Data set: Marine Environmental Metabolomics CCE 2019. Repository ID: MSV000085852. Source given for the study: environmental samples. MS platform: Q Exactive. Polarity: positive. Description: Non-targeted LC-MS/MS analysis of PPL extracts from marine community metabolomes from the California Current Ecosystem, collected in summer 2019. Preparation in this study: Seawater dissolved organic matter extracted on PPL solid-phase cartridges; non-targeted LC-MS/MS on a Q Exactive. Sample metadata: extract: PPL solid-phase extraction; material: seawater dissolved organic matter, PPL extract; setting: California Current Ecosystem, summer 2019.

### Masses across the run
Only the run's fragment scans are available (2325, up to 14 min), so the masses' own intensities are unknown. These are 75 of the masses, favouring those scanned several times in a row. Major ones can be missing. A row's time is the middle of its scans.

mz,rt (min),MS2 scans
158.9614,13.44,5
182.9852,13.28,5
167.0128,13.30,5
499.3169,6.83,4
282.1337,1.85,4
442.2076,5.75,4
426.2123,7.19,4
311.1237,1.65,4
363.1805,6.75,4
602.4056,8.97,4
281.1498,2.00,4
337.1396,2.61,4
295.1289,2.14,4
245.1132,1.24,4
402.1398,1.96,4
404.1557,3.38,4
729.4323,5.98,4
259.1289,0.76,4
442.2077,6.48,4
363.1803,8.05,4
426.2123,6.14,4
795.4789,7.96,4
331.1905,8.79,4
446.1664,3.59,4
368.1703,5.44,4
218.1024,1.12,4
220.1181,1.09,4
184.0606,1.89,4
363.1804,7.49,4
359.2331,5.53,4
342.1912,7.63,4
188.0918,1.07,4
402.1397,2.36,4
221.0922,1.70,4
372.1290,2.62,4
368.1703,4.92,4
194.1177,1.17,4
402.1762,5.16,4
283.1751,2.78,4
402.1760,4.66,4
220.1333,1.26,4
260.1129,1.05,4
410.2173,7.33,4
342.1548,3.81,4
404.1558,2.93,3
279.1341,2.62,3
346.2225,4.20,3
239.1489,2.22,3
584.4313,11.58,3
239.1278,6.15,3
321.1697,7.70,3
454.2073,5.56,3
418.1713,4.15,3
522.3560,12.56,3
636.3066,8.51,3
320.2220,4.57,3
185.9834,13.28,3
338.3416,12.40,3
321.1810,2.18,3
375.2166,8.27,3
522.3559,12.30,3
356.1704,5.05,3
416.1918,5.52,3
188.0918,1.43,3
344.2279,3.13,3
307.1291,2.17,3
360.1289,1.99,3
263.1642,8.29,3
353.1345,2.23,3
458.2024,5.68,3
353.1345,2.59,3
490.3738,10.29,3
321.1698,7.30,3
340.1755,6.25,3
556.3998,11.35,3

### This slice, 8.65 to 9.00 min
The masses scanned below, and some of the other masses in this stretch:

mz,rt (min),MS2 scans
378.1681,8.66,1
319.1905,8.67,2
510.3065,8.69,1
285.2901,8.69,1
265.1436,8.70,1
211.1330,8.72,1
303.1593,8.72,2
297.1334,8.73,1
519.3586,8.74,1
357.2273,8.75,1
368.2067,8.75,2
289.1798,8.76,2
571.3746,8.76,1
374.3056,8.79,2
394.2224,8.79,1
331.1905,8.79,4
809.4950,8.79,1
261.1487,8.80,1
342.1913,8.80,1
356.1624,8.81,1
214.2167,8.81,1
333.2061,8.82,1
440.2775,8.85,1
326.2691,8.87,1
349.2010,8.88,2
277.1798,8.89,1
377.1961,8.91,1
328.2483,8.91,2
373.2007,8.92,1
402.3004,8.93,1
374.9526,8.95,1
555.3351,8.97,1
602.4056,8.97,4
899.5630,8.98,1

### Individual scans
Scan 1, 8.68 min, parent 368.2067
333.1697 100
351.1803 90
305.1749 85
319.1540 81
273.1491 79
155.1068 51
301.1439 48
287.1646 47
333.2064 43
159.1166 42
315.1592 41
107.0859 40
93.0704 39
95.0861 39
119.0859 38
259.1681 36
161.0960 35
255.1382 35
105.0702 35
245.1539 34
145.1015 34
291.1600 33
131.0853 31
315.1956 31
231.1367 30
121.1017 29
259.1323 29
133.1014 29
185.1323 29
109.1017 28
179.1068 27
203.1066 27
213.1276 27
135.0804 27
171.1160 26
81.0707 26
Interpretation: Ion C19H30NO6+, likely [M+NH4]+ of C19H26O6; structure open.
Annotated peaks: 351.1803 = C19H27O6+ (NH3 lost); 315.1592 = C19H23O4+ (2 H2O + NH3 lost); 305.1749 = C18H25O4+ (CH5NO2 lost); 301.1439 = C18H21O4+; 291.1600 = C17H23O4+ (C2H7NO2 lost); 287.1646 = C18H23O3+; 273.1491 = C17H21O3+; 255.1382 = C17H19O2+; 245.1539 = C16H21O2+; 203.1066 = C13H15O2+; 185.1323 = C14H17+; 179.1068 = C11H15O2+; 161.0960 = C11H13O+; 159.1166 = C12H15+; 155.1068 = C9H15O2+; 135.0804 = C9H11O+; 131.0853 = C10H11+; 121.1017 = C9H13+; 119.0859 = C9H11+; 109.1017 = C8H13+; 107.0859 = C8H11+; 105.0702 = C8H9+; 95.0861 = C7H11+; 93.0704 = C7H9+; 81.0707 = C6H9+

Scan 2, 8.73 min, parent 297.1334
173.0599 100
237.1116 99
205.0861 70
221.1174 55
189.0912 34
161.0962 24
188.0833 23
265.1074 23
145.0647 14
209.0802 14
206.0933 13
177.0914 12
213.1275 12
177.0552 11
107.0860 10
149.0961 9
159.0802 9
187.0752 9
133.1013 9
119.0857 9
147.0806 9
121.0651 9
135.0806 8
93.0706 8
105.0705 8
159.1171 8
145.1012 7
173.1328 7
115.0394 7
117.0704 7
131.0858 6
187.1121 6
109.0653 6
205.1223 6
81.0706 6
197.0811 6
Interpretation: Ion C15H21O6+, likely [M+H]+ of C15H20O6; structure open.
Annotated peaks: 265.1074 = C14H17O5+ (CH4O lost); 221.1174 = C13H17O3+ (C2H4O3 lost); 205.1223 = C13H17O2+ (C2H4O4 lost); 205.0861 = C12H13O3+ (C3H8O3 lost); 197.0811 = C10H13O4+; 189.0912 = C12H13O2+; 188.0833 = C12H12O2+•; 187.1121 = C13H15O+; 187.0752 = C12H11O2+; 177.0914 = C11H13O2+; 177.0552 = C10H9O3+; 173.1328 = C13H17+; 161.0962 = C11H13O+; 159.1171 = C12H15+; 159.0802 = C11H11O+; 149.0961 = C10H13O+; 147.0806 = C10H11O+; 145.0647 = C10H9O+; 135.0806 = C9H11O+; 131.0858 = C10H11+; 121.0651 = C8H9O+; 119.0857 = C9H11+; 117.0704 = C9H9+; 115.0394 = C5H7O3+; 109.0653 = C7H9O+; 107.0860 = C8H11+; 105.0705 = C8H9+; 93.0706 = C7H9+; 81.0706 = C6H9+

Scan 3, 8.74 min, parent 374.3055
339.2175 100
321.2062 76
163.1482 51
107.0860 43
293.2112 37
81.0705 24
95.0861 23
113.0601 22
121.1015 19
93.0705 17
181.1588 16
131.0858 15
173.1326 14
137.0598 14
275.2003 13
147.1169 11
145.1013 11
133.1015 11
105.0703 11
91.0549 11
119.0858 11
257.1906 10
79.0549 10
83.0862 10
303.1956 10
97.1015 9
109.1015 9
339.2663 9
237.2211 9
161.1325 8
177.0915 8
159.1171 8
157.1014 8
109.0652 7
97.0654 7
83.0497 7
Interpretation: Ion formula C24H40NO2+; adduct and structure open. A better scan would help confirm this.
Annotated peaks: 257.1906 = C18H25O+; 237.2211 = C16H29O+; 181.1588 = C12H21O+; 177.0915 = C11H13O2+; 173.1326 = C13H17+; 163.1482 = C12H19+; 161.1325 = C12H17+; 159.1171 = C12H15+; 157.1014 = C12H13+; 147.1169 = C11H15+; 137.0598 = C8H9O2+; 131.0858 = C10H11+; 121.1015 = C9H13+; 119.0858 = C9H11+; 113.0601 = C6H9O2+; 109.1015 = C8H13+; 109.0652 = C7H9O+; 107.0860 = C8H11+; 105.0703 = C8H9+; 97.1015 = C7H13+; 97.0654 = C6H9O+; 95.0861 = C7H11+; 93.0705 = C7H9+; 91.0549 = C7H7+; 83.0862 = C6H11+; 83.0497 = C5H7O+; 81.0705 = C6H9+; 79.0549 = C6H7+

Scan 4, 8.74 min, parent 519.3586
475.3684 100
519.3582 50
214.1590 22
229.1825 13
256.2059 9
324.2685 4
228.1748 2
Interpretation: Ion C33H47N2O3+, likely [M+H]+ of C33H46N2O3; structure open.
Annotated peaks: 519.3582 = C33H47N2O3+ (precursor); 475.3684 = C32H47N2O+ (CO2 lost); 256.2059 = C18H26N+; 229.1825 = C16H23N+•; 214.1590 = C15H20N+

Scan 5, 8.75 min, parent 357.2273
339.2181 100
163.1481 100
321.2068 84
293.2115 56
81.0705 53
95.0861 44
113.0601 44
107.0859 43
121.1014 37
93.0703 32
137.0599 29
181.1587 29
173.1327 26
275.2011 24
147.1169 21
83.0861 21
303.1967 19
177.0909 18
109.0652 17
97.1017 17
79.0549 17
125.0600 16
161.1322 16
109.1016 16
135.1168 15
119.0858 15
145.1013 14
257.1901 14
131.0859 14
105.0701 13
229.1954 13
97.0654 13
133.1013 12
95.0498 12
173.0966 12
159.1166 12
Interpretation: Ion C19H33O6+, likely [M+H]+ of C19H32O6; structure open.
Ranked candidates for C19H32O6 [M+H]+: CC1C(=O)OC(CCCCCCCCCCCCC(=O)O)C1C(=O)O (in silico), p=0.08; 2,18-dioxononadecanedioic acid, O=C(O)C(=O)CCCCCCCCCCCCCCCC(=O)C(=O)O, p=0.03; other, p=0.89
Annotated peaks: 339.2181 = C19H31O5+ (H2O lost); 321.2068 = C19H29O4+ (2 H2O lost); 303.1967 = C19H27O3+ (3 H2O lost); 293.2115 = C18H29O3+ (CH2O2 + H2O lost); 275.2011 = C18H27O2+; 257.1901 = C18H25O+; 229.1954 = C17H25+; 181.1587 = C12H21O+; 177.0909 = C11H13O2+; 173.1327 = C13H17+; 173.0966 = C12H13O+; 163.1481 = C12H19+; 161.1322 = C12H17+; 159.1166 = C12H15+; 147.1169 = C11H15+; 137.0599 = C8H9O2+; 135.1168 = C10H15+; 131.0859 = C10H11+; 125.0600 = C7H9O2+; 121.1014 = C9H13+; 119.0858 = C9H11+; 113.0601 = C6H9O2+; 109.1016 = C8H13+; 109.0652 = C7H9O+; 107.0859 = C8H11+; 105.0701 = C8H9+; 97.1017 = C7H13+; 97.0654 = C6H9O+; 95.0861 = C7H11+; 95.0498 = C6H7O+; 93.0703 = C7H9+; 83.0861 = C6H11+; 81.0705 = C6H9+; 79.0549 = C6H7+

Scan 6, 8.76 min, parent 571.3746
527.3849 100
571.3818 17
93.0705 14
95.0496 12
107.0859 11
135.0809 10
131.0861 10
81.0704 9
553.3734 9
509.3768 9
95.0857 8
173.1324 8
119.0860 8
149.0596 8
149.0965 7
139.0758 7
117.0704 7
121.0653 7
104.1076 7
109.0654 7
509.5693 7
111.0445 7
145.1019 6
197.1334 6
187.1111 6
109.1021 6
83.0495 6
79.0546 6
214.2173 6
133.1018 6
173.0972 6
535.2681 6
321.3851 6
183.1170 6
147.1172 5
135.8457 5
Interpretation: Ranked ion formulas (unconfirmed): C33H51N2O6+, score 0.67. Under C33H51N2O6+: assigned ions: 527.3849 C32H51N2O4+, 509.3768 C32H49N2O3+, 214.2173 C13H28NO+, 197.1334 C15H17+, 183.1170 C14H15+, 173.1324 C13H17+, 173.0972 C12H13O+, 149.0965 C10H13O+, 149.0596 C9H9O2+, 147.1172 C11H15+, 139.0758 C8H11O2+, 135.0809 C9H11O+, 131.0861 C10H11+, 121.0653 C8H9O+, 119.0860 C9H11+, 117.0704 C9H9+, 111.0445 C6H7O2+, 109.1021 C8H13+, 109.0654 C7H9O+, 107.0859 C8H11+, 104.1076 C5H14NO+, 95.0857 C7H11+, 95.0496 C6H7O+, 93.0705 C7H9+, 83.0495 C5H7O+, 81.0704 C6H9+, 79.0546 C6H7+.

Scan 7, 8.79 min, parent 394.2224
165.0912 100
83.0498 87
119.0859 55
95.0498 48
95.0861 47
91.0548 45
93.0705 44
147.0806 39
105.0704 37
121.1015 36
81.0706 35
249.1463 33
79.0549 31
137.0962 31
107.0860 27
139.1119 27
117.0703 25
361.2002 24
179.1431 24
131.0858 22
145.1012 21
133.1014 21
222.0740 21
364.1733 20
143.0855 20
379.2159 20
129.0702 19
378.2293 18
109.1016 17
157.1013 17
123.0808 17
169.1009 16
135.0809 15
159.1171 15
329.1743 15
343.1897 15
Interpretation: Tentative composition C21H32NO6+.
Annotated peaks: 179.1431 = C12H19O+; 169.1009 = C13H13+; 165.0912 = C10H13O2+; 159.1171 = C12H15+; 157.1013 = C12H13+; 147.0806 = C10H11O+; 143.0855 = C11H11+; 139.1119 = C9H15O+; 137.0962 = C9H13O+; 135.0809 = C9H11O+; 131.0858 = C10H11+; 129.0702 = C10H9+; 123.0808 = C8H11O+; 121.1015 = C9H13+; 119.0859 = C9H11+; 117.0703 = C9H9+; 109.1016 = C8H13+; 107.0860 = C8H11+; 105.0704 = C8H9+; 95.0861 = C7H11+; 95.0498 = C6H7O+; 93.0705 = C7H9+; 91.0548 = C7H7+; 83.0498 = C5H7O+; 81.0706 = C6H9+; 79.0549 = C6H7+

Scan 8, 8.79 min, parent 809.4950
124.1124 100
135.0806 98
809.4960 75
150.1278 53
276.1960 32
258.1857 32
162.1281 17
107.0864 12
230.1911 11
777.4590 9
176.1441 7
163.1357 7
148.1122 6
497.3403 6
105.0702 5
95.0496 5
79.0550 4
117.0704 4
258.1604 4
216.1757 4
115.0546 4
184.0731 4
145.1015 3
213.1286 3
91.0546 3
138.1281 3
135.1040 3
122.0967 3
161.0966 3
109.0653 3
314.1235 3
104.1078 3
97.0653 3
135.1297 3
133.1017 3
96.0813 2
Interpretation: Fragments with one fitting formula: 162.1281 C11H16N+, 150.1278 C10H16N+, 148.1122 C10H14N+, 135.0806 C9H11O+, 124.1124 C8H14N+.

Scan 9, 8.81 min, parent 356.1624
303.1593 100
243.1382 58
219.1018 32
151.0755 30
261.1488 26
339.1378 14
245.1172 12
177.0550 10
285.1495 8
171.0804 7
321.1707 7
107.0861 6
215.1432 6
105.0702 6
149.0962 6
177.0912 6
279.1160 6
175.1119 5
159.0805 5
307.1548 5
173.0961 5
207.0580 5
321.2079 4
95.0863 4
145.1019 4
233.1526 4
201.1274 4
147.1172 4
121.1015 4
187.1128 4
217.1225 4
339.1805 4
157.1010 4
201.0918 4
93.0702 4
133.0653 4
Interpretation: Tentative composition C18H27ClNO4+.
Annotated peaks: 339.1378 = C18H24ClO4+ (NH3 lost); 279.1160 = C16H20ClO2+ (C2H7NO2 lost); 261.1488 = C16H21O3+ (C2H6ClNO lost); 245.1172 = C15H17O3+; 243.1382 = C16H19O2+; 219.1018 = C13H15O3+; 215.1432 = C15H19O+; 207.0580 = C12H12ClO+; 177.0912 = C11H13O2+; 177.0550 = C10H9O3+; 175.1119 = C12H15O+; 173.0961 = C12H13O+; 171.0804 = C12H11O+; 159.0805 = C11H11O+; 151.0755 = C9H11O2+; 149.0962 = C10H13O+; 107.0861 = C8H11+; 105.0702 = C8H9+; 95.0863 = C7H11+

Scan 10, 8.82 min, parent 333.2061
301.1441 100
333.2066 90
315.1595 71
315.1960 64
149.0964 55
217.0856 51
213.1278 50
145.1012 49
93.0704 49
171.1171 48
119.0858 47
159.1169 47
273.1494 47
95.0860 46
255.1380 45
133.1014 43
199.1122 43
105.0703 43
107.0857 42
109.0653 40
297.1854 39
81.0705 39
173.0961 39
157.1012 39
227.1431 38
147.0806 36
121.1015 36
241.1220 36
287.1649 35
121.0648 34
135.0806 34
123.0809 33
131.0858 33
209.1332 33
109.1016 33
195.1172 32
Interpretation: Ion formula C20H29O4+; adduct and structure open.
Annotated peaks: 333.2066 = C20H29O4+ (precursor); 315.1960 = C20H27O3+ (H2O lost); 297.1854 = C20H25O2+ (2 H2O lost); 287.1649 = C18H23O3+ (C2H6O lost); 273.1494 = C17H21O3+ (C3H8O lost); 255.1380 = C17H19O2+; 227.1431 = C16H19O+; 213.1278 = C15H17O+; 199.1122 = C14H15O+; 173.0961 = C12H13O+; 171.1171 = C13H15+; 159.1169 = C12H15+; 157.1012 = C12H13+; 149.0964 = C10H13O+; 147.0806 = C10H11O+; 135.0806 = C9H11O+; 131.0858 = C10H11+; 123.0809 = C8H11O+; 121.1015 = C9H13+; 121.0648 = C8H9O+; 119.0858 = C9H11+; 109.1016 = C8H13+; 109.0653 = C7H9O+; 107.0857 = C8H11+; 105.0703 = C8H9+; 95.0860 = C7H11+; 93.0704 = C7H9+; 81.0705 = C6H9+

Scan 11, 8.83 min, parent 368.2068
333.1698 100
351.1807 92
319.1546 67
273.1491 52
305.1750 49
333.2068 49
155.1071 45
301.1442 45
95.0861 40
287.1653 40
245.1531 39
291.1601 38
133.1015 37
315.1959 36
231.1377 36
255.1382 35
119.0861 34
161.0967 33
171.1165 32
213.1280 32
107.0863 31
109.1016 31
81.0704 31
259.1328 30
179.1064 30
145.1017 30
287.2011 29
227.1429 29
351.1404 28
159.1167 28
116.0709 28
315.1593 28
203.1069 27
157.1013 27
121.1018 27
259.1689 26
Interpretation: Ion formula C19H30NO6+; adduct and structure open.
Annotated peaks: 351.1807 = C19H27O6+ (NH3 lost); 333.1698 = C19H25O5+ (H2O + NH3 lost); 319.1546 = C18H23O5+; 315.1593 = C19H23O4+ (2 H2O + NH3 lost); 305.1750 = C18H25O4+ (CH5NO2 lost); 301.1442 = C18H21O4+; 291.1601 = C17H23O4+ (C2H7NO2 lost); 287.1653 = C18H23O3+; 273.1491 = C17H21O3+; 259.1328 = C16H19O3+; 255.1382 = C17H19O2+; 231.1377 = C15H19O2+; 227.1429 = C16H19O+; 203.1069 = C13H15O2+; 179.1064 = C11H15O2+; 171.1165 = C13H15+; 161.0967 = C11H13O+; 159.1167 = C12H15+; 157.1013 = C12H13+; 155.1071 = C9H15O2+; 121.1018 = C9H13+; 119.0861 = C9H11+; 109.1016 = C8H13+; 107.0863 = C8H11+; 95.0861 = C7H11+; 81.0704 = C6H9+

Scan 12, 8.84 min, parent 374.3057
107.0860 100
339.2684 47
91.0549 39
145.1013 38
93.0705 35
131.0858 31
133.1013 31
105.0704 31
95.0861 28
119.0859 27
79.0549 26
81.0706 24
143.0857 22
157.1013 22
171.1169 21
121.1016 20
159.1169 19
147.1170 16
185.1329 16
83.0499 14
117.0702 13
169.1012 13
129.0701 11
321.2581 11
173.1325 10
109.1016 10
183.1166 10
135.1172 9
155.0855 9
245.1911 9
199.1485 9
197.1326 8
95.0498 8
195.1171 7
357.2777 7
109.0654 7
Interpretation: Ion formula C24H40NO2+; adduct and structure open.
Annotated peaks: 339.2684 = C24H35O+ (H2O + NH3 lost); 321.2581 = C24H33+ (2 H2O + NH3 lost); 245.1911 = C17H25O+; 199.1485 = C15H19+; 197.1326 = C15H17+; 195.1171 = C15H15+; 185.1329 = C14H17+; 183.1166 = C14H15+; 173.1325 = C13H17+; 171.1169 = C13H15+; 169.1012 = C13H13+; 159.1169 = C12H15+; 157.1013 = C12H13+; 155.0855 = C12H11+; 147.1170 = C11H15+; 143.0857 = C11H11+; 135.1172 = C10H15+; 131.0858 = C10H11+; 129.0701 = C10H9+; 121.1016 = C9H13+; 119.0859 = C9H11+; 117.0702 = C9H9+; 109.1016 = C8H13+; 109.0654 = C7H9O+; 107.0860 = C8H11+; 105.0704 = C8H9+; 95.0861 = C7H11+; 95.0498 = C6H7O+; 93.0705 = C7H9+; 91.0549 = C7H7+; 83.0499 = C5H7O+; 81.0706 = C6H9+; 79.0549 = C6H7+

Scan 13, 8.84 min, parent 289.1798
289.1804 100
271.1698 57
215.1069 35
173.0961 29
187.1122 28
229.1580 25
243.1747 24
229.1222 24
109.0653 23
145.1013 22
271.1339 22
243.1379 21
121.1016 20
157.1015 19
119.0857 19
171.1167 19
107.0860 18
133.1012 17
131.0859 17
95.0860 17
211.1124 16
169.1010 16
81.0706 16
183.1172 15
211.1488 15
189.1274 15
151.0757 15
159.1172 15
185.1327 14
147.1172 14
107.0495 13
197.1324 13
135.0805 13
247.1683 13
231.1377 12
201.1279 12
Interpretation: Ion formula C18H25O3+; adduct and structure open.
Annotated peaks: 289.1804 = C18H25O3+ (precursor); 271.1698 = C18H23O2+ (H2O lost); 243.1747 = C17H23O+ (CH2O2 lost); 243.1379 = C16H19O2+ (C2H6O lost); 231.1377 = C15H19O2+ (C3H6O lost); 229.1222 = C15H17O2+ (C3H8O lost); 215.1069 = C14H15O2+ (C4H10O lost); 211.1488 = C16H19+ (C2H6O3 lost); 211.1124 = C15H15O+; 201.1279 = C14H17O+ (C4H8O2 lost); 197.1324 = C15H17+ (C3H8O3 lost); 189.1274 = C13H17O+; 187.1122 = C13H15O+; 185.1327 = C14H17+; 183.1172 = C14H15+; 173.0961 = C12H13O+; 171.1167 = C13H15+; 169.1010 = C13H13+; 159.1172 = C12H15+; 157.1015 = C12H13+; 151.0757 = C9H11O2+; 147.1172 = C11H15+; 135.0805 = C9H11O+; 131.0859 = C10H11+; 121.1016 = C9H13+; 119.0857 = C9H11+; 109.0653 = C7H9O+; 107.0860 = C8H11+; 107.0495 = C7H7O+; 95.0860 = C7H11+; 81.0706 = C6H9+

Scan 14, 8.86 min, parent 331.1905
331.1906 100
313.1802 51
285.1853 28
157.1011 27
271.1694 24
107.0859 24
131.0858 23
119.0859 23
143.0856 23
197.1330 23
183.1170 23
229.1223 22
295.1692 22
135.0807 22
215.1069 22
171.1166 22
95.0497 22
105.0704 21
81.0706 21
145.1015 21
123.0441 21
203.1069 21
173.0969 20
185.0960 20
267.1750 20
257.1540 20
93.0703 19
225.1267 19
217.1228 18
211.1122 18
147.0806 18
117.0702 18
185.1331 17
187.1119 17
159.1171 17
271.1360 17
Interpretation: Ion formula C20H27O4+; adduct and structure open.
Annotated peaks: 331.1906 = C20H27O4+ (precursor); 313.1802 = C20H25O3+ (H2O lost); 285.1853 = C19H25O2+ (CH2O2 lost); 271.1694 = C18H23O2+ (C2H4O2 lost); 267.1750 = C19H23O+ (CH2O2 + H2O lost); 257.1540 = C17H21O2+ (C3H6O2 lost); 229.1223 = C15H17O2+; 217.1228 = C14H17O2+; 215.1069 = C14H15O2+; 211.1122 = C15H15O+; 203.1069 = C13H15O2+; 197.1330 = C15H17+; 187.1119 = C13H15O+; 185.1331 = C14H17+; 185.0960 = C13H13O+; 183.1170 = C14H15+; 173.0969 = C12H13O+; 171.1166 = C13H15+; 159.1171 = C12H15+; 157.1011 = C12H13+; 147.0806 = C10H11O+; 143.0856 = C11H11+; 135.0807 = C9H11O+; 131.0858 = C10H11+; 123.0441 = C7H7O2+; 119.0859 = C9H11+; 117.0702 = C9H9+; 107.0859 = C8H11+; 105.0704 = C8H9+; 95.0497 = C6H7O+; 93.0703 = C7H9+; 81.0706 = C6H9+

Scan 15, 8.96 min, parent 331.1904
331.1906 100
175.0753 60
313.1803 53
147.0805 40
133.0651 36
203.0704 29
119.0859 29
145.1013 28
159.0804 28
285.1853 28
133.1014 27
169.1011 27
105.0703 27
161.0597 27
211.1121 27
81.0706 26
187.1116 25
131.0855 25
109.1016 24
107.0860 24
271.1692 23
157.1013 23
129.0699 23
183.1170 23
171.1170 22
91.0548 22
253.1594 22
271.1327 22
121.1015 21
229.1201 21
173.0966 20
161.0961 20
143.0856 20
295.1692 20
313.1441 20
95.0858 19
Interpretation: Ion formula C20H27O4+; adduct and structure open.
Annotated peaks: 331.1906 = C20H27O4+ (precursor); 313.1803 = C20H25O3+ (H2O lost); 285.1853 = C19H25O2+ (CH2O2 lost); 271.1692 = C18H23O2+ (C2H4O2 lost); 253.1594 = C18H21O+ (C2H6O3 lost); 211.1121 = C15H15O+; 203.0704 = C12H11O3+; 187.1116 = C13H15O+; 183.1170 = C14H15+; 175.0753 = C11H11O2+; 173.0966 = C12H13O+; 171.1170 = C13H15+; 169.1011 = C13H13+; 161.0961 = C11H13O+; 161.0597 = C10H9O2+; 159.0804 = C11H11O+; 157.1013 = C12H13+; 147.0805 = C10H11O+; 143.0856 = C11H11+; 133.0651 = C9H9O+; 131.0855 = C10H11+; 129.0699 = C10H9+; 121.1015 = C9H13+; 119.0859 = C9H11+; 109.1016 = C8H13+; 107.0860 = C8H11+; 105.0703 = C8H9+; 95.0858 = C7H11+; 91.0548 = C7H7+; 81.0706 = C6H9+

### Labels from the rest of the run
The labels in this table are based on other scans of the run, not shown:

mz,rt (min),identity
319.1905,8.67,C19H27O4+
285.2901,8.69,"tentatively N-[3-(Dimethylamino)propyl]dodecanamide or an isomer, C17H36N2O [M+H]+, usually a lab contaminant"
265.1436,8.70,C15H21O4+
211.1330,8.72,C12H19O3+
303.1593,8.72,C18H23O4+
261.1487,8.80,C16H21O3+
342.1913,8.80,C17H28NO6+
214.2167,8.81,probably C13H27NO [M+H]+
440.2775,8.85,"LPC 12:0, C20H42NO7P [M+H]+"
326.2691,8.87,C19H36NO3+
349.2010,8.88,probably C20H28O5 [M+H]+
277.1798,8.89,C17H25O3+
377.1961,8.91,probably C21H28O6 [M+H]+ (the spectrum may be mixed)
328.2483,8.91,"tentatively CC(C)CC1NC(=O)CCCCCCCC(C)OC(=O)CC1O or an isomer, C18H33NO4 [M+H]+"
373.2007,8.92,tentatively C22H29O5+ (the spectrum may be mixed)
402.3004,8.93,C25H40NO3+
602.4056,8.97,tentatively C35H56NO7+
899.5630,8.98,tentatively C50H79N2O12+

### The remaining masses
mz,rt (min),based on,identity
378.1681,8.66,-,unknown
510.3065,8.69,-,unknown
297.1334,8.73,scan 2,probably C15H20O6 [M+H]+
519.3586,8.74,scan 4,probably C33H46N2O3 [M+H]+
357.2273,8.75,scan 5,probably C19H32O6 [M+H]+
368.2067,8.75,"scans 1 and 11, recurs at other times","probably C19H26O6 [M+NH4]+ (perhaps background, or a peak's tail)"
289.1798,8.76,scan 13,C18H25O3+
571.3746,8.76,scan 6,unknown
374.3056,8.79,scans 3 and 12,probably C24H40NO2+
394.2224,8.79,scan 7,tentatively C21H32NO6+
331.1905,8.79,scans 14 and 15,C20H27O4+
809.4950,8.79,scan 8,unknown
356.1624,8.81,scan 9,tentatively C18H27ClNO4+
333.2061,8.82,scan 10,C20H29O4+
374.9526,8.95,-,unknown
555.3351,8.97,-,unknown